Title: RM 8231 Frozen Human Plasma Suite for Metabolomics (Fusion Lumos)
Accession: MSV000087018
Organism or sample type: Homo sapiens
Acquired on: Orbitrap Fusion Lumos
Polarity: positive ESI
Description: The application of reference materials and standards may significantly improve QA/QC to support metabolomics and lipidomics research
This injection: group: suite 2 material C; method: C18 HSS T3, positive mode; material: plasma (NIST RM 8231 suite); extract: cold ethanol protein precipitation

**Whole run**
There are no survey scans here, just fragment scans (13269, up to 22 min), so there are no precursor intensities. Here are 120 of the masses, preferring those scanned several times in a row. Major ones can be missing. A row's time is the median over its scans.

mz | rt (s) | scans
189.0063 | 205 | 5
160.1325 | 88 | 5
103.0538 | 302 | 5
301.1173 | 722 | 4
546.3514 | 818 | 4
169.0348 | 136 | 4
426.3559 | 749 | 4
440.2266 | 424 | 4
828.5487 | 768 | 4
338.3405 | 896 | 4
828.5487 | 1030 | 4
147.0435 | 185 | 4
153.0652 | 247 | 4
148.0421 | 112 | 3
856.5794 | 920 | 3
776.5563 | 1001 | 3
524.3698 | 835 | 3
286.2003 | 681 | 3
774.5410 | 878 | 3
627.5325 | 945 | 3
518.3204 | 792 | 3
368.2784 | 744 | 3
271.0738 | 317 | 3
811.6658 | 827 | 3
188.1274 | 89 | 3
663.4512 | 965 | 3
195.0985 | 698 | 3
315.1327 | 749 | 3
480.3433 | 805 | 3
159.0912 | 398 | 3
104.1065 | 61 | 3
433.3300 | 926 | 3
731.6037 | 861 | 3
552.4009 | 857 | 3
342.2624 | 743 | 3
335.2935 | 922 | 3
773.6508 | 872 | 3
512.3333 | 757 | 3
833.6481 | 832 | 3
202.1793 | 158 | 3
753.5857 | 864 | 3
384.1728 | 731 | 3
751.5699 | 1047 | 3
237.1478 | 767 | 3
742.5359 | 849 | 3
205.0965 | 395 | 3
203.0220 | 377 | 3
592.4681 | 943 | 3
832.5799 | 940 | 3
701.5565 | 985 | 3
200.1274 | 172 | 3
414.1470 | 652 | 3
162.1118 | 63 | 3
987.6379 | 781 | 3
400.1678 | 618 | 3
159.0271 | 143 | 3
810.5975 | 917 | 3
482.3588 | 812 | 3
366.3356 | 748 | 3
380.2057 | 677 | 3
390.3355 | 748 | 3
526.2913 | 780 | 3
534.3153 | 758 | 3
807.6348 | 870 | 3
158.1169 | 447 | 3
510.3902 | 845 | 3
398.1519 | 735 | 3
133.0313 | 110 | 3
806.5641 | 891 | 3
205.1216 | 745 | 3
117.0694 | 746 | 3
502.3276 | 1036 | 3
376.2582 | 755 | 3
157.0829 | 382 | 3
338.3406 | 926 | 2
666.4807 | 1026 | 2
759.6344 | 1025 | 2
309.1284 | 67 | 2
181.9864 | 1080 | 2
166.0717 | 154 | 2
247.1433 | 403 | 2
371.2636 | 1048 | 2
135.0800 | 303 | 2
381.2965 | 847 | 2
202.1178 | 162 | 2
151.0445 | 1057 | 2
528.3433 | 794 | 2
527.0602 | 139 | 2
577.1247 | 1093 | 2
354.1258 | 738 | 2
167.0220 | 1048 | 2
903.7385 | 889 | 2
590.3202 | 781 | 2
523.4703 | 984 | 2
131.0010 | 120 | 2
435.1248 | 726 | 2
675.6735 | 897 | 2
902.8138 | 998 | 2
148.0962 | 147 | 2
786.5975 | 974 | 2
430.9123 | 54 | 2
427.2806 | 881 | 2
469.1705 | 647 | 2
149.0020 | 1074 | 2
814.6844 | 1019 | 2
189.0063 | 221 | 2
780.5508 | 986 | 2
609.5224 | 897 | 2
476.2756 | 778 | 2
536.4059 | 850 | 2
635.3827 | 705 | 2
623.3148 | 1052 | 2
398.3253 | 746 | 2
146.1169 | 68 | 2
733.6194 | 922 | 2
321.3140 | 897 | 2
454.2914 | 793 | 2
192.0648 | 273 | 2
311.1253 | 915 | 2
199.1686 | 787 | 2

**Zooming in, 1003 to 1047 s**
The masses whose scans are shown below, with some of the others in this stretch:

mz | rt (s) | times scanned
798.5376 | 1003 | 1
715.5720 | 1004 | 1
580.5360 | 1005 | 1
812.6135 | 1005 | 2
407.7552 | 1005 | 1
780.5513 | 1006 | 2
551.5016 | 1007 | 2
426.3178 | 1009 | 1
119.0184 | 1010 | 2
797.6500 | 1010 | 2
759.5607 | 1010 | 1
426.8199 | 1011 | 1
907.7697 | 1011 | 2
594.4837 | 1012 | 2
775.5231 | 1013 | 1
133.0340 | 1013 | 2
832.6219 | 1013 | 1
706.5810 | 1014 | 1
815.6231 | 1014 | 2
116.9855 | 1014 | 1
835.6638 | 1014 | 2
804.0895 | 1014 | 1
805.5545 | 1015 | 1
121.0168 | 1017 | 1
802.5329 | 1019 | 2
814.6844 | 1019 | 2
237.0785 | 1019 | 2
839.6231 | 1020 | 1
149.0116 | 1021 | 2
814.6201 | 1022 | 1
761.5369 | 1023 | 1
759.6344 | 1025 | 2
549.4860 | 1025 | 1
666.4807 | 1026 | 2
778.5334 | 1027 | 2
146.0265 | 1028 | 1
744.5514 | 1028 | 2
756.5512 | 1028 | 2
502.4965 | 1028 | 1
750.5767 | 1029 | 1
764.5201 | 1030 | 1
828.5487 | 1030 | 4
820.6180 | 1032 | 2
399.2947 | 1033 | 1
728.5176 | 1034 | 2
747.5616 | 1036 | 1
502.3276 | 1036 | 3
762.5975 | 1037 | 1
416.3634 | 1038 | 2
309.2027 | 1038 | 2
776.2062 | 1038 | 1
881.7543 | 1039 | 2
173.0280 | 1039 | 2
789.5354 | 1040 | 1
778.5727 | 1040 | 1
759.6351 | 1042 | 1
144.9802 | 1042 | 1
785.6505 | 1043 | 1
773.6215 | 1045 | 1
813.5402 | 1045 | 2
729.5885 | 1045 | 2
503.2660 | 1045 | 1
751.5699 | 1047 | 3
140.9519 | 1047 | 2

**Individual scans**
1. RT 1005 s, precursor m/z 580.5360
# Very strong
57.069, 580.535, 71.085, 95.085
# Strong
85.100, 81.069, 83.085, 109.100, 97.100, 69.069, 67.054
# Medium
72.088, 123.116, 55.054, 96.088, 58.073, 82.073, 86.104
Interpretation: Fragments with one fitting formula: 95.085 C7H11+, 85.100 C6H13+, 81.069 C6H9+, 71.085 C5H11+, 57.069 C4H9+.

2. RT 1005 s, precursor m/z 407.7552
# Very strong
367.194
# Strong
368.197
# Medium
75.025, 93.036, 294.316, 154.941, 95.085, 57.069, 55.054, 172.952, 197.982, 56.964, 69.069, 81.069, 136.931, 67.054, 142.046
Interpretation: Fragments with one fitting formula: 95.085 C7H11+, 81.069 C6H9+, 69.069 C5H9+, 57.069 C4H9+, 55.054 C4H7+.

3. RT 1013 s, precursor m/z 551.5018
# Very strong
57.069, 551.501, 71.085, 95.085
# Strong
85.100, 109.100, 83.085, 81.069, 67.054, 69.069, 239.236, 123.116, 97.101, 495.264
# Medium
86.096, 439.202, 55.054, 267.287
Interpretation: Fragments with one fitting formula: 109.100 C8H13+, 95.085 C7H11+, 85.100 C6H13+, 71.085 C5H11+, 57.069 C4H9+.

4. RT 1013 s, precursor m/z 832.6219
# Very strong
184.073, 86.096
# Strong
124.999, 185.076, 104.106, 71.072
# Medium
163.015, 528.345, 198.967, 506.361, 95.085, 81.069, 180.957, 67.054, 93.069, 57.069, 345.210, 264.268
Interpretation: Precursor ion composition C49H87NO7P+; no structure assigned.

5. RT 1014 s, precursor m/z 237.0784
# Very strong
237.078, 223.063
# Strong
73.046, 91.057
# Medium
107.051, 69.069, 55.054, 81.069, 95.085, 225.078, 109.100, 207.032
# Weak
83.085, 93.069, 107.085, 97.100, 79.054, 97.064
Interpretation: Likely siloxane background ion. Estimated probability 0.95.

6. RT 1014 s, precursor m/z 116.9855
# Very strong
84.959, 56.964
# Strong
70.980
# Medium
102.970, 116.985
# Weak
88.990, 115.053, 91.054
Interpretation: Likely inorganic or metal-containing ion. Estimated probability 0.80.

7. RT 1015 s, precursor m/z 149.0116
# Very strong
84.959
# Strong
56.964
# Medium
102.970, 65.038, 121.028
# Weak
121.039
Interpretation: Reads as calcium adduct ion (CaC3H9O4+). A better scan would help confirm this. Estimated probability 0.94.

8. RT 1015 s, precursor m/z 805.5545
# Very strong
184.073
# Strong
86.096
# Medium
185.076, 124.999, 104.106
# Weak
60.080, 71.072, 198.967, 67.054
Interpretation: [M+H]+ of PC 38:7, C46H78NO8P. What was isolated is the M+1 isotope of that ion. Estimated probability 0.92.

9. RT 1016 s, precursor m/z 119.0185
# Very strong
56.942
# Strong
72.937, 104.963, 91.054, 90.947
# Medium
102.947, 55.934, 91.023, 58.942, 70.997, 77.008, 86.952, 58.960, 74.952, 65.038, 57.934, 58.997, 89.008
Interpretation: Likely inorganic or metal-containing ion. A better scan would help confirm this. Estimated probability 0.78.

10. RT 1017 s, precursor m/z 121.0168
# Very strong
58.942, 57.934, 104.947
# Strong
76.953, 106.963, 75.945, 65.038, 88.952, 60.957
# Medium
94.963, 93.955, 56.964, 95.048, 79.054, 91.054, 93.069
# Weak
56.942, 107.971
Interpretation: Likely inorganic or metal-containing ion. Estimated probability 0.80.

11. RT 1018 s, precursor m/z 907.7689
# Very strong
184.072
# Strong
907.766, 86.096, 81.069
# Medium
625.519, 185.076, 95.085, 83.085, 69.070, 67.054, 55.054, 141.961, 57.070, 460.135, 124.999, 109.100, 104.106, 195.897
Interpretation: Fragments with one fitting formula: 95.085 C7H11+, 86.096 C5H12N+, 83.085 C6H11+, 81.069 C6H9+, 69.070 C5H9+.

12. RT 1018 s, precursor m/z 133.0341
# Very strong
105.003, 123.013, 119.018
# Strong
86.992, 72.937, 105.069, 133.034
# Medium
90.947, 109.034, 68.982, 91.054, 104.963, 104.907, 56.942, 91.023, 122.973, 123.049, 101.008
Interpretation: Reads as magnesium adduct ion (MgC3H9O4+). Estimated probability 0.97.

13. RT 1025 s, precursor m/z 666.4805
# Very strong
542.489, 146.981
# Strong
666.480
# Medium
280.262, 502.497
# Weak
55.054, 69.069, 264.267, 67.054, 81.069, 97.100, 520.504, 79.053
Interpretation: C36H70NNaO6P+; most likely C36H70NO6P as [M+Na]+. No structure assigned.

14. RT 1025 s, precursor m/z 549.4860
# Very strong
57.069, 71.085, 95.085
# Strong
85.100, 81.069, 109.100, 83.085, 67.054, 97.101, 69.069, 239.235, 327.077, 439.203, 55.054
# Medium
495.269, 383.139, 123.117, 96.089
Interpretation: Assigned ions: 71.085 C5H11+, 57.069 C4H9+. Ion formula C35H65O4+; adduct and structure open. Estimated probability 0.97.

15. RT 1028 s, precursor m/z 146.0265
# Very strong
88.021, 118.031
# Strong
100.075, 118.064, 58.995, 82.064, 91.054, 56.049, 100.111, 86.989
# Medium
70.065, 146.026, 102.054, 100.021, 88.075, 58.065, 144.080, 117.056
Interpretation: Precursor loses CO to 118.031, CH2O2 to 100.021. C5H8NO2S+; most likely C5H7NO2S as [M+H]+. No structure assigned. Estimated probability 0.77.
Ranked candidates for C5H7NO2S [M+H]+:
- 2-oxo-2-(1,3-thiazolidin-4-yl)acetaldehyde, O=CC(=O)C1CSCN1 (0.06)
- 2-oxo-2-(1,3-thiazolidin-5-yl)acetaldehyde, O=CC(=O)C1CNCS1 (0.06)
- none of these (0.88)

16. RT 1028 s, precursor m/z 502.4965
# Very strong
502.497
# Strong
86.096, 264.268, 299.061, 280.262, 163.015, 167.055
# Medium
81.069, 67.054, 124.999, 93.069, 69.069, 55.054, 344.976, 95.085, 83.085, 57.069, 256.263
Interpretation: Peaks explained: 280.262 C18H34NO+, 264.268 C18H34N+, 86.096 C5H12N+. C34H64NO+; most likely C34H67NO3 as [M+H-2H2O]+. No structure assigned. Estimated probability 0.76.

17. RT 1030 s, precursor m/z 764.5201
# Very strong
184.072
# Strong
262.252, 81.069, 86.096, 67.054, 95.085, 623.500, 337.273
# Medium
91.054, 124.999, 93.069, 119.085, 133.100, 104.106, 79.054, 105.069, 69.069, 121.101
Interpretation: Assigned product ions: 262.252 C18H32N+, 184.072 C5H15NO4P+, 95.085 C7H11+, 86.096 C5H12N+, 81.069 C6H9+, 67.054 C5H7+. Ion formula C43H75NO8P+; adduct and structure open. Estimated probability 1.00. Likely class: Glycerophospholipids.

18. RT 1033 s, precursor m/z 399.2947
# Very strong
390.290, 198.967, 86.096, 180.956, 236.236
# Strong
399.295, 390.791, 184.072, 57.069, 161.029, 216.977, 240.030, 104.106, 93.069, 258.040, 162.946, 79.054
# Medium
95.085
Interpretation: Fragments with one fitting formula: 104.106 C5H14NO+, 93.069 C7H9+, 86.096 C5H12N+, 79.054 C6H7+, 57.069 C4H9+.

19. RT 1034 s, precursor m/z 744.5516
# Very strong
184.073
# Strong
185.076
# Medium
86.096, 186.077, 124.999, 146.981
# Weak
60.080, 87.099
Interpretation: Assigned ions: 184.073 C5H15NO4P+, 86.096 C5H12N+. C41H79NO8P+; most likely C41H78NO8P as [M+H]+. No structure assigned. Estimated probability 0.96.

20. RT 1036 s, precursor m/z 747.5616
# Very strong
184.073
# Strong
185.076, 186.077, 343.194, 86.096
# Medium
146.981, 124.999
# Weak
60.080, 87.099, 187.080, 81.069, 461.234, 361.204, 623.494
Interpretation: Ion formula probably C40H80N2O8P+. Another ion of the same compound would help confirm this. Estimated probability 0.85.

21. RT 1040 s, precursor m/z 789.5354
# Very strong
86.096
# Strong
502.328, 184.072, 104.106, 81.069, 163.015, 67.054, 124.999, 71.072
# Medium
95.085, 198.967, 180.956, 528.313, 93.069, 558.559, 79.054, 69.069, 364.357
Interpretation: Fragments with one fitting formula: 104.106 C5H14NO+, 95.085 C7H11+, 86.096 C5H12N+, 81.069 C6H9+, 67.054 C5H7+.

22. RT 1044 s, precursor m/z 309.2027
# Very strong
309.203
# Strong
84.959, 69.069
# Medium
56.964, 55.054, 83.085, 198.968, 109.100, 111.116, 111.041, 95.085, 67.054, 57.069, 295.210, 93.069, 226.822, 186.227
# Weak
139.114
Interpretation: Assigned ions: 69.069 C5H9+, 55.054 C4H7+. C16H30NaO4+; most likely C16H30O4 as [M+Na]+. No structure assigned. Estimated probability 0.96.

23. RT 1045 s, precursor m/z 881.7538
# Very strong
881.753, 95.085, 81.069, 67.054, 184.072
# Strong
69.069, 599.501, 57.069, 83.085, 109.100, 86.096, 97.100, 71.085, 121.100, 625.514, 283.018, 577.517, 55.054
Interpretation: Fragments with one fitting formula: 95.085 C7H11+, 81.069 C6H9+, 69.069 C5H9+, 67.054 C5H7+, 57.069 C4H9+.

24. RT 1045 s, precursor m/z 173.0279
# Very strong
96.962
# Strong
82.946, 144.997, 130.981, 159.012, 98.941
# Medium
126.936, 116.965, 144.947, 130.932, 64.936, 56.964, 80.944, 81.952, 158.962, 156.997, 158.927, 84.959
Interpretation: Likely inorganic or metal-containing ion. A better scan would help confirm this. Estimated probability 0.78.

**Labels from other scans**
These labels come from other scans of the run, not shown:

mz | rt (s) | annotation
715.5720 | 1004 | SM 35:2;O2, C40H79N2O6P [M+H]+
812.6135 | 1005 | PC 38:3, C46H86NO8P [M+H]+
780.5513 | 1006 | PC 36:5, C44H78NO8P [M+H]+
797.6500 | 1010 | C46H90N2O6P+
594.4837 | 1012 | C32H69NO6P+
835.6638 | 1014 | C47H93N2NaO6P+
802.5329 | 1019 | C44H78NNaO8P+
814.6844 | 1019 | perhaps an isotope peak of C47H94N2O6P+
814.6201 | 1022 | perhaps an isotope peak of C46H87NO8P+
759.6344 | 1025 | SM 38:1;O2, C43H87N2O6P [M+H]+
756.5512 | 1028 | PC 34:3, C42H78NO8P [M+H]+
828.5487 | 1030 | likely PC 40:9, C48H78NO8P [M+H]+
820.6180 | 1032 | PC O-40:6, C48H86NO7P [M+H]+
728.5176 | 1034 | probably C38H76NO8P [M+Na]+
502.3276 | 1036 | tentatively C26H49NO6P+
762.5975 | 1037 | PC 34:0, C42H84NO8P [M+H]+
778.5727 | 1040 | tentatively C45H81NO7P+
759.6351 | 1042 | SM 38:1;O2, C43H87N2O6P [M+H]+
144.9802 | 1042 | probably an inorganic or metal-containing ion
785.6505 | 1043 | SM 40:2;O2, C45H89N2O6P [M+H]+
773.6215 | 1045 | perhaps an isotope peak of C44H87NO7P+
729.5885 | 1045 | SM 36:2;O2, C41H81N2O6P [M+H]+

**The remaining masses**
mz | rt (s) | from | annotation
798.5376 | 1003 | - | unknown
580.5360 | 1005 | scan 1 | unknown
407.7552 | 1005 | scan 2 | unknown
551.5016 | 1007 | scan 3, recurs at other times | unknown (perhaps background, or a peak's tail)
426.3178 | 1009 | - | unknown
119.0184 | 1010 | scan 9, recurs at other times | probably an inorganic or metal-containing ion (perhaps background, or a peak's tail)
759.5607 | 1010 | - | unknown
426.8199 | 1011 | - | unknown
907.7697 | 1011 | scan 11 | unknown
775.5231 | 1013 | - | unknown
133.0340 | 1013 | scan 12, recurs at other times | probably a magnesium adduct ion (perhaps background, or a peak's tail)
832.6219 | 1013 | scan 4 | C49H87NO7P+
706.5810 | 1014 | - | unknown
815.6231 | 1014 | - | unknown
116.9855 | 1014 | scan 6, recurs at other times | probably an inorganic or metal-containing ion (perhaps background, or a peak's tail)
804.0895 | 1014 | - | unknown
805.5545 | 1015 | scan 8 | perhaps an isotope peak of C46H79NO8P+
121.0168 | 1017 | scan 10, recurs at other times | probably an inorganic or metal-containing ion (perhaps background, or a peak's tail)
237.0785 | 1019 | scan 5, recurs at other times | probably a siloxane background ion (perhaps background, or a peak's tail)
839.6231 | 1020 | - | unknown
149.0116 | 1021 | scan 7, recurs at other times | probably a calcium adduct ion (perhaps background, or a peak's tail)
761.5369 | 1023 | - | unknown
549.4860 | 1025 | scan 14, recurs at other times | C35H65O4+ (perhaps background, or a peak's tail)
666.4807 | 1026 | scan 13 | probably C36H70NO6P [M+Na]+
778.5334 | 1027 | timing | probably [M+Na]+ of the molecule that gives 756.5512 (PC 34:3)
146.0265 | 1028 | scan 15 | probably C5H7NO2S [M+H]+
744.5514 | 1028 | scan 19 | probably C41H78NO8P [M+H]+
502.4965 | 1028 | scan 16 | probably C34H67NO3 [M+H-2H2O]+
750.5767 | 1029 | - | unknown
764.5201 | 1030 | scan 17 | C43H75NO8P+
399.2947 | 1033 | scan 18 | unknown
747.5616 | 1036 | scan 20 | tentatively C40H80N2O8P+
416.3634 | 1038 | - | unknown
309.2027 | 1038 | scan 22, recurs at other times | probably C16H30O4 [M+Na]+ (perhaps background, or a peak's tail)
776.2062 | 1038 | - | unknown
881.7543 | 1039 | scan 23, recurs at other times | unknown (perhaps background, or a peak's tail)
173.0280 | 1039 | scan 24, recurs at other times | probably an inorganic or metal-containing ion (perhaps background, or a peak's tail)
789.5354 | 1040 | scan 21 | unknown
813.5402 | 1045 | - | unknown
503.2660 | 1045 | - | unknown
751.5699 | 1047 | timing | probably [M+Na]+ of the molecule that gives 729.5885 (SM 36:2;O2)
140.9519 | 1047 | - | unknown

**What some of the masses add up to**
- At 1028 s, 2 masses probably come from one molecule, PC 34:3 (C42H78NO8P): 756.5512 [M+H]+ and 778.5334 [M+Na]+.
- At 1045 s, 2 masses probably come from one molecule, SM 36:2;O2 (C41H81N2O6P): 729.5885 [M+H]+ and 751.5699 [M+Na]+.